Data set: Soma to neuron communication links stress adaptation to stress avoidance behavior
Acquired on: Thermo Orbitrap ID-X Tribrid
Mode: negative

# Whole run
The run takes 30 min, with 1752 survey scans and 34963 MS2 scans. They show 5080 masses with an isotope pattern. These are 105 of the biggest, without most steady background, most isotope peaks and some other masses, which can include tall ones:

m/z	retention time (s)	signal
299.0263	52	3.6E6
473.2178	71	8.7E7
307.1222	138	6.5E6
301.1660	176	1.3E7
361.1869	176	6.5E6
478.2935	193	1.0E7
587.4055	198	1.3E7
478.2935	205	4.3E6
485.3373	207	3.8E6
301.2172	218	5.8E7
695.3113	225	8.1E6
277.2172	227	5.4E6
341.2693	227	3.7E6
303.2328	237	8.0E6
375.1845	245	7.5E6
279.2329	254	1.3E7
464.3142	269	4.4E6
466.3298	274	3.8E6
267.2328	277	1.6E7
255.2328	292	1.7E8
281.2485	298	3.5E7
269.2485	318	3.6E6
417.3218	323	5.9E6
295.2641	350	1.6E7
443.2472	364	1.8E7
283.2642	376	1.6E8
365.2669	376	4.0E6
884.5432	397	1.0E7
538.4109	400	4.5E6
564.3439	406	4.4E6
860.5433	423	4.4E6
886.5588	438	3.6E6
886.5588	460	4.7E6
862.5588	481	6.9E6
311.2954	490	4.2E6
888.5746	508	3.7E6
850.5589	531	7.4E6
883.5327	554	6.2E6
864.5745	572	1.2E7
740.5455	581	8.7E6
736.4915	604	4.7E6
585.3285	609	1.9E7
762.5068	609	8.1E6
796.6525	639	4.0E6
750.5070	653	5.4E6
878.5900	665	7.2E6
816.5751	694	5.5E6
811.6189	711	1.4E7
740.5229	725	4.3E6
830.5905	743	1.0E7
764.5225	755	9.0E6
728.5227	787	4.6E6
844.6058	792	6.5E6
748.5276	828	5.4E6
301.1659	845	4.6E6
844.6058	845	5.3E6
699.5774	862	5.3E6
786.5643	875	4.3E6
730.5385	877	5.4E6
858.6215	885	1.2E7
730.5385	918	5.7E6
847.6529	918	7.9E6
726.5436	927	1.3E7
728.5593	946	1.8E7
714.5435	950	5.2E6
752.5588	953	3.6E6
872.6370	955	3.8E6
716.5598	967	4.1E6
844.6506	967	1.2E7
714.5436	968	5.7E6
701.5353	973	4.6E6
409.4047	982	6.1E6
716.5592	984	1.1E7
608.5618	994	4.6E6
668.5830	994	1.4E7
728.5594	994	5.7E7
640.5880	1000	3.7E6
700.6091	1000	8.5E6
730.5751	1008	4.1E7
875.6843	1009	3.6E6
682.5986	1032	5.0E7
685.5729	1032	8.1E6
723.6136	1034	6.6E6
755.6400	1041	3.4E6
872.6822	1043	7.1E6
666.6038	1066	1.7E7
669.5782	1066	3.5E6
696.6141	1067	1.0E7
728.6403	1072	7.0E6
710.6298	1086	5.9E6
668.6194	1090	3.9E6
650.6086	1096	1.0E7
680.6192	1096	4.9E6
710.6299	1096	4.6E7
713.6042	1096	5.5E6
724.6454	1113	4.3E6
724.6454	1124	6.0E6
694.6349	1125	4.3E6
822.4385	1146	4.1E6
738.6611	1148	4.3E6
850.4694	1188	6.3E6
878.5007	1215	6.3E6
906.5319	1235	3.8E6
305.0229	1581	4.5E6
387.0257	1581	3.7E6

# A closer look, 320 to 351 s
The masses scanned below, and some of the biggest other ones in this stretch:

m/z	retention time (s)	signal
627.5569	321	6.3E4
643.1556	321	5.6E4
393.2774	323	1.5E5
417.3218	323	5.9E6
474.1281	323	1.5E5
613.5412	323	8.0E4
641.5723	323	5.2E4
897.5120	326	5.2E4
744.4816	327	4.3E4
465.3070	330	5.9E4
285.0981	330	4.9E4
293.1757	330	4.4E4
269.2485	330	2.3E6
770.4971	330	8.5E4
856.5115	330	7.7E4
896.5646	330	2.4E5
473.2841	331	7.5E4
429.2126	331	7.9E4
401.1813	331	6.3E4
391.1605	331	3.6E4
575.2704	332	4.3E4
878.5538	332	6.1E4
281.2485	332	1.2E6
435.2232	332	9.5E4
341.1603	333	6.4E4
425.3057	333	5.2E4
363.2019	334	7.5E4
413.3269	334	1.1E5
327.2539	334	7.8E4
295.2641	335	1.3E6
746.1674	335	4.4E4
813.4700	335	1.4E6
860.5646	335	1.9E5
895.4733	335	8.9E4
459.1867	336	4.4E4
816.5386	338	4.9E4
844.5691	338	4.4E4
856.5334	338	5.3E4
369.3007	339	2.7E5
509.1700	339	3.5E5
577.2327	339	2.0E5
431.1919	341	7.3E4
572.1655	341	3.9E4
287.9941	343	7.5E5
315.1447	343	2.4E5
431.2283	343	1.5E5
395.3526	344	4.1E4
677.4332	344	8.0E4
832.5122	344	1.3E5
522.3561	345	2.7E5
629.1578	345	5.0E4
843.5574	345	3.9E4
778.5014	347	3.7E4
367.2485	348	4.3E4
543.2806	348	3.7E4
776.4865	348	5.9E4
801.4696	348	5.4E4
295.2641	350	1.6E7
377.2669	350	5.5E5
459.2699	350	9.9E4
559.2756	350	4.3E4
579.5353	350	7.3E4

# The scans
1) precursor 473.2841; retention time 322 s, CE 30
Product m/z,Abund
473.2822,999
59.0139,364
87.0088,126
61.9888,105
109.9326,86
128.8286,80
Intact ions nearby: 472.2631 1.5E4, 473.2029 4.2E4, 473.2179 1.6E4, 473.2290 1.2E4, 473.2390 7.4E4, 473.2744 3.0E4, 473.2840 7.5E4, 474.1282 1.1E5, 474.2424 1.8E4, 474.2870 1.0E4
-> Formula candidates: C27H41N2O3S-, score 0.43. The spectrum may be mixed.

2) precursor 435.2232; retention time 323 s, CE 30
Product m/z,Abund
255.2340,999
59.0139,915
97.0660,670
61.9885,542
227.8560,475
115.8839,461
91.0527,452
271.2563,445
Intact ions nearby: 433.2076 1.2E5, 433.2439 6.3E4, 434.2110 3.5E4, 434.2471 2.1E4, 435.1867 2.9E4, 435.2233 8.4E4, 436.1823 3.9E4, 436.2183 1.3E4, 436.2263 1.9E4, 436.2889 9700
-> Ion formula probably C20H35O10-. This scan alone may not settle the call.

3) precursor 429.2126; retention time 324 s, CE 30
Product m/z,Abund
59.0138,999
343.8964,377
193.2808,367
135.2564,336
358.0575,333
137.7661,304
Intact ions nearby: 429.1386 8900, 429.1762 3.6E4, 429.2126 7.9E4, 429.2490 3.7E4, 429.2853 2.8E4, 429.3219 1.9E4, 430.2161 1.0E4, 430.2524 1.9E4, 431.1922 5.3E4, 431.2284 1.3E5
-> The ion is C21H33O9-. This scan alone may not settle the call. Much of the strong signal is not assigned to this ion. The spectrum may be mixed.

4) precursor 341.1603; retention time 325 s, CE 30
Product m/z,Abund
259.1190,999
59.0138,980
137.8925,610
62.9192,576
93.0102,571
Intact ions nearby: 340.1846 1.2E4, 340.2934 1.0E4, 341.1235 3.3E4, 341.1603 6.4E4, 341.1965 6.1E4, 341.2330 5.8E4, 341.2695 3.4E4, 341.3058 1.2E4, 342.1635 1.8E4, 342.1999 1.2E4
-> Ion formula probably C17H25O7-. This scan alone may not settle the call. (p = 0.78) The spectrum may be mixed.
Fragment ions:
259.1190 C12H19O6- loss of C5H6O
59.0138 C2H3O2-

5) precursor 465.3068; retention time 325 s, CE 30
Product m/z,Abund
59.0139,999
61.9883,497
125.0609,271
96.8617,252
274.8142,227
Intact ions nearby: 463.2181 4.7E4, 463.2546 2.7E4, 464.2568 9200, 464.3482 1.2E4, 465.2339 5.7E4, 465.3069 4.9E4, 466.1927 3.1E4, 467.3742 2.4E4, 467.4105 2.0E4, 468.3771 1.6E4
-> Unknown. The spectrum may be mixed.

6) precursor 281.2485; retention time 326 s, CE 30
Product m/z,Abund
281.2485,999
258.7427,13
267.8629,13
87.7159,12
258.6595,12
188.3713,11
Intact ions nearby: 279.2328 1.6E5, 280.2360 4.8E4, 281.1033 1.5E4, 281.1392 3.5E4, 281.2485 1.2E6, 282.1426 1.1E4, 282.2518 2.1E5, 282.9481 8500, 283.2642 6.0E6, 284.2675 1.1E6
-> Ion formula probably C18H33O2-. This scan alone may not settle the call.

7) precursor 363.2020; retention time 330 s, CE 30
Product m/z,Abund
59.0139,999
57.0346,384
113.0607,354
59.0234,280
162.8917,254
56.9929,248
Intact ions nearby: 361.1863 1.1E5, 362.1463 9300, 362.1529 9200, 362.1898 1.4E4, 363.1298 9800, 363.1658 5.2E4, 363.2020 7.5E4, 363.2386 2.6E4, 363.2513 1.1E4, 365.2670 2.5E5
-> Ion formula probably C17H31O8-. (p = 0.83) The spectrum may be mixed.
Fragment ions:
113.0607 C6H9O2-
59.0139 C2H3O2-
57.0346 C3H5O-

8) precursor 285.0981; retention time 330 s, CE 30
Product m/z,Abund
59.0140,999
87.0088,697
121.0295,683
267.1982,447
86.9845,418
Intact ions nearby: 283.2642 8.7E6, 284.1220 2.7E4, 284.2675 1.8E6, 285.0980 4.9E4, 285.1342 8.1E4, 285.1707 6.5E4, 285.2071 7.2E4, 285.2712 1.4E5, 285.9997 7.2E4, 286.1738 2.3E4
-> Ion formula probably C13H17O7-. (p = 0.62) The spectrum may be mixed.
Fragment ions:
121.0295 C7H5O2-
87.0088 C3H3O3-
59.0140 C2H3O2-

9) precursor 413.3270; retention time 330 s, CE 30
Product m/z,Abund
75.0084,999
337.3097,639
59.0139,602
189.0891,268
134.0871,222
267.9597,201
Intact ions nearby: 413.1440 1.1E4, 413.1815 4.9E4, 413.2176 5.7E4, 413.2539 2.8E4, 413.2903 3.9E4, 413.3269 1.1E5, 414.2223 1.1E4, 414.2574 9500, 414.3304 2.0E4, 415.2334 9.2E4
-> Ion formula probably C24H45O5-. (p = 0.63) The spectrum may be mixed.
Fragment ions:
75.0084 C2H3O3-
59.0139 C2H3O2-

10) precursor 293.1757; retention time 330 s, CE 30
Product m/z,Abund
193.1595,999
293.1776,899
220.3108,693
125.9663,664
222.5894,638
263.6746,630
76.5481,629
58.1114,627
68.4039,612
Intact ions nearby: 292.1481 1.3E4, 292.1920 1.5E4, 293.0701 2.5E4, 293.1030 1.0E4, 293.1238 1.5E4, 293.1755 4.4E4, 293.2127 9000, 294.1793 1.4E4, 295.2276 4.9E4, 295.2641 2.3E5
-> The ion is C17H25O4-. This scan alone may not settle the call. Much of the strong signal is not assigned to this ion. The spectrum may be mixed.

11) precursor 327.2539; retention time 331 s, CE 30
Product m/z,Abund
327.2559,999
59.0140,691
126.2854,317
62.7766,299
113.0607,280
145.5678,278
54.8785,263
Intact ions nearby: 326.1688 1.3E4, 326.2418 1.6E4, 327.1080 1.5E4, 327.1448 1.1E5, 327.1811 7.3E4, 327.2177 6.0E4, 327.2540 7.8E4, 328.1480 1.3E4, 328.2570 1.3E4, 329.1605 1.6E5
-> The ion is C19H35O4-. The spectrum may be mixed.

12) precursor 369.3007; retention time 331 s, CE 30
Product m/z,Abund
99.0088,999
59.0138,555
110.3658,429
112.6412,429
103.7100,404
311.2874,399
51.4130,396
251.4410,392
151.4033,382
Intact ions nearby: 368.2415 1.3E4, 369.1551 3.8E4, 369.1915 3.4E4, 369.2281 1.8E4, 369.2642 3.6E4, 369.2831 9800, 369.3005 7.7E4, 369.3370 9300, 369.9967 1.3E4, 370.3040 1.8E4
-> The ion is C22H41O4-. Much of the strong signal is not assigned to this ion. The spectrum may be mixed.

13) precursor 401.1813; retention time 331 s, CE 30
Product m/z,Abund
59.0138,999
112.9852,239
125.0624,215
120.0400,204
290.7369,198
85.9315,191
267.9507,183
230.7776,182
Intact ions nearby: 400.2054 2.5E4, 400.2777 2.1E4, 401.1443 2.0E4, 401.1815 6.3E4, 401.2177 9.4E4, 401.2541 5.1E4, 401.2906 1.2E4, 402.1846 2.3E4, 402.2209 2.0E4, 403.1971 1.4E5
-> Ion formula probably C19H29O9-. This scan alone may not settle the call. Much of the strong signal is not assigned to this ion. The spectrum may be mixed.

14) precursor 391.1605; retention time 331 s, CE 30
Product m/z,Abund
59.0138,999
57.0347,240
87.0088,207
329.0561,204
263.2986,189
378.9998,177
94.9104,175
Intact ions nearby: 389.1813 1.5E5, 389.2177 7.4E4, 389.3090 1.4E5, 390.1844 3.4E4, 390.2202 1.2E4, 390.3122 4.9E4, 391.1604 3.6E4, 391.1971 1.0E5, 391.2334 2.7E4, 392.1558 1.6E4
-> Ion formula probably C17H27O10-. (p = 0.76) The spectrum may be mixed.
Fragment ions:
87.0088 C3H3O3-
59.0138 C2H3O2-
57.0347 C3H5O-

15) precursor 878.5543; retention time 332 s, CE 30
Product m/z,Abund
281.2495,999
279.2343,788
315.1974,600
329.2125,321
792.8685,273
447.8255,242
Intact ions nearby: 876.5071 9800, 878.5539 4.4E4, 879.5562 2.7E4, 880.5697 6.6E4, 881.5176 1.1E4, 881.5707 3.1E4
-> Ion formula probably C48H81NO11P-. (p = 0.57).
Fragment ions:
329.2125 C21H29O3-
315.1974 C20H27O3-
281.2495 C18H33O2-

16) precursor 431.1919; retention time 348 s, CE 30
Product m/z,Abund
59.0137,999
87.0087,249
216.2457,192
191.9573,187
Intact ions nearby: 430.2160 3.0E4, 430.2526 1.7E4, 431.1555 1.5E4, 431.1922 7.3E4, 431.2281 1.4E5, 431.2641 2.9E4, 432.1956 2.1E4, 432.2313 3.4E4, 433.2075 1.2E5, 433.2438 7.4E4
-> Ion formula probably C20H31O10-. (p = 0.69) The spectrum may be mixed.
Fragment ions:
87.0087 C3H3O3-
59.0137 C2H3O2-

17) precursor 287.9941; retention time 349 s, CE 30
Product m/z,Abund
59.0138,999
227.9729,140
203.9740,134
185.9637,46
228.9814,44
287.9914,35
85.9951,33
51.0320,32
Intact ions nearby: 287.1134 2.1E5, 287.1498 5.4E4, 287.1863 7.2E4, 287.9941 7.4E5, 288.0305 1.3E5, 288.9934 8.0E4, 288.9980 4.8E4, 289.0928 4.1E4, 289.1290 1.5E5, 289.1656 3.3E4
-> Formula candidates: C8H8N3O5P2-, score 0.50. Losses from the precursor: C2H4O2 to 227.9729.

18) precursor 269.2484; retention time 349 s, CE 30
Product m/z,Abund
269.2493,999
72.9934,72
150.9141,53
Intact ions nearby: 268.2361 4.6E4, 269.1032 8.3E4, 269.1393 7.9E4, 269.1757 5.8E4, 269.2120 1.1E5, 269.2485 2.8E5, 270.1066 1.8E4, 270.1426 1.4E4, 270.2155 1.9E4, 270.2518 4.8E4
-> The ion is C17H33O2-. This scan alone may not settle the call. The spectrum may be mixed.

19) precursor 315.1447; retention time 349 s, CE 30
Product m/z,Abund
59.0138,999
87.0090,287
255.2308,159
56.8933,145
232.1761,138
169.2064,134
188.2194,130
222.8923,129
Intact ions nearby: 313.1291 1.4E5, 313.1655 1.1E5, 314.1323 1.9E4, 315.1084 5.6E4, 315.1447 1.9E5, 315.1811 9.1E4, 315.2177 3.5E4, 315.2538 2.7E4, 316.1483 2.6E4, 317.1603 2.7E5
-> Ion formula probably C15H23O7-. This scan alone may not settle the call. (p = 0.90) The spectrum may be mixed.
Fragment ions:
87.0090 C3H3O3-
59.0138 C2H3O2-

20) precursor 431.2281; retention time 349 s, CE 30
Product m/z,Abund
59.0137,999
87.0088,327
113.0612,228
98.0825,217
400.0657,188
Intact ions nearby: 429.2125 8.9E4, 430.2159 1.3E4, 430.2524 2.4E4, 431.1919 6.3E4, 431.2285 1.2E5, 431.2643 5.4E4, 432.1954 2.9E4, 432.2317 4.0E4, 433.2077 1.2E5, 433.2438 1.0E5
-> Ion formula probably C21H35O9-. (p = 0.54).
Fragment ions:
113.0612 C6H9O2-
87.0088 C3H3O3-
59.0137 C2H3O2-

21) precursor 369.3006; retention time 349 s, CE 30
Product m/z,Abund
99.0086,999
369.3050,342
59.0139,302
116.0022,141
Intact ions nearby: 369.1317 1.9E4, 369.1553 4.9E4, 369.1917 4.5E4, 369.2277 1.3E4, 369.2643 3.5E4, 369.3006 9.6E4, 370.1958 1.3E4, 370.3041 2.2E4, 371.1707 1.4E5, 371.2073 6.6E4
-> C22H41O4-; most likely C22H42O4 as [M-H]-. No structure assigned. (p = 0.87) The spectrum may be mixed.
Candidates for C22H42O4 [M-H]-, with the chance of each:
4-octadecoxy-4-oxobutanoic acid, CCCCCCCCCCCCCCCCCCOC(=O)CCC(=O)O: 0.29
4-(16-methylheptadecoxy)-4-oxobutanoic acid, CC(C)CCCCCCCCCCCCCCCOC(=O)CCC(=O)O: 0.17
4-octadecan-9-yloxy-4-oxobutanoic acid, CCCCCCCCCC(CCCCCCCC)OC(=O)CCC(=O)O: 0.07
other: 0.47
Fragment ions:
369.3050 C22H41O4- precursor
99.0086 C4H3O3-
59.0139 C2H3O2-

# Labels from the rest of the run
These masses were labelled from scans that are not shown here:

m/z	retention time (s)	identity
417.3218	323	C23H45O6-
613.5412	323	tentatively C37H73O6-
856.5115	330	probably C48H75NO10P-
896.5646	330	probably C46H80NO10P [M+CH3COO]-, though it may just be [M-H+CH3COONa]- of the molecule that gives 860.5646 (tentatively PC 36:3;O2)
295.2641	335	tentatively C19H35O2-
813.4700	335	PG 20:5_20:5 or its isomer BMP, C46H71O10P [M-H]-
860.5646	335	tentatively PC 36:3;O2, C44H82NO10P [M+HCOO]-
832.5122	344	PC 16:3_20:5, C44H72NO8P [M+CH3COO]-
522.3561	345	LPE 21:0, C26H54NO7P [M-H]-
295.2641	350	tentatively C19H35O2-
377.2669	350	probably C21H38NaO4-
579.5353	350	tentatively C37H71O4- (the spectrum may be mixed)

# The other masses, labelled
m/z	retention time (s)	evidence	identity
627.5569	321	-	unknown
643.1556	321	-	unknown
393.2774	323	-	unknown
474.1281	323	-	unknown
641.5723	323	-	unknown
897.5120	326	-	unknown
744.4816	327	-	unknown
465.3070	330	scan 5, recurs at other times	unknown (perhaps background, or a peak's tail)
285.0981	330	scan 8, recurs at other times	tentatively C13H17O7- (the spectrum may be mixed) (perhaps background, or a peak's tail)
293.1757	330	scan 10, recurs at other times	probably C17H25O4- (the spectrum may be mixed) (perhaps background, or a peak's tail)
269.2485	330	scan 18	probably C17H33O2- (the spectrum may be mixed)
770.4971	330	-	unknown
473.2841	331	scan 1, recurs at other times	unknown (perhaps background, or a peak's tail)
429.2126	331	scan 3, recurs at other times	probably C21H33O9- (the spectrum may be mixed) (perhaps background, or a peak's tail)
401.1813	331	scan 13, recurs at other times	tentatively C19H29O9- (the spectrum may be mixed) (perhaps background, or a peak's tail)
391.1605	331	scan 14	tentatively C17H27O10- (the spectrum may be mixed)
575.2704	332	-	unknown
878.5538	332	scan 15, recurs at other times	tentatively C48H81NO11P- (perhaps background, or a peak's tail)
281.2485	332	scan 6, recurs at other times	tentatively C18H33O2- (perhaps background, or a peak's tail)
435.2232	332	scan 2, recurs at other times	tentatively C20H35O10- (perhaps background, or a peak's tail)
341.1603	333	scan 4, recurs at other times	tentatively C17H25O7- (the spectrum may be mixed) (perhaps background, or a peak's tail)
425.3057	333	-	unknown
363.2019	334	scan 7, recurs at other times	tentatively C17H31O8- (the spectrum may be mixed) (perhaps background, or a peak's tail)
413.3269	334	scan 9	tentatively C24H45O5- (the spectrum may be mixed)
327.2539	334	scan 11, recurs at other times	probably C19H35O4- (the spectrum may be mixed) (perhaps background, or a peak's tail)
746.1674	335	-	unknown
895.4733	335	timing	probably [M-H+CH3COONa]- of the molecule that gives 813.4700 (PG 20:5_20:5 or its isomer BMP)
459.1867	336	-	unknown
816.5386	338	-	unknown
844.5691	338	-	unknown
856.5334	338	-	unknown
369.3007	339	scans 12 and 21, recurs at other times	probably C22H42O4 [M-H]- (the spectrum may be mixed) (perhaps background, or a peak's tail)
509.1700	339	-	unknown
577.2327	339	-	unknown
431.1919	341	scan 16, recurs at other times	tentatively C20H31O10- (the spectrum may be mixed) (perhaps background, or a peak's tail)
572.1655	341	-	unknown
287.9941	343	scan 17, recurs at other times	unknown (perhaps background, or a peak's tail)
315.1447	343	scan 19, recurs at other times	tentatively C15H23O7- (the spectrum may be mixed) (perhaps background, or a peak's tail)
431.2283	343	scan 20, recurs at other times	tentatively C21H35O9- (perhaps background, or a peak's tail)
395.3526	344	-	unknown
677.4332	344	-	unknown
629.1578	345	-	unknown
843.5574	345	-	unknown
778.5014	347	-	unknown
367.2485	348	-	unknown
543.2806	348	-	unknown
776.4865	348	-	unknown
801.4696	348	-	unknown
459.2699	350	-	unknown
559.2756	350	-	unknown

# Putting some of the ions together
- At 335 s, 2 masses probably come from one molecule, PG 20:5_20:5 or its isomer BMP (C46H71O10P): 813.4700 [M-H]- and 895.4733 [M-H+CH3COONa]-.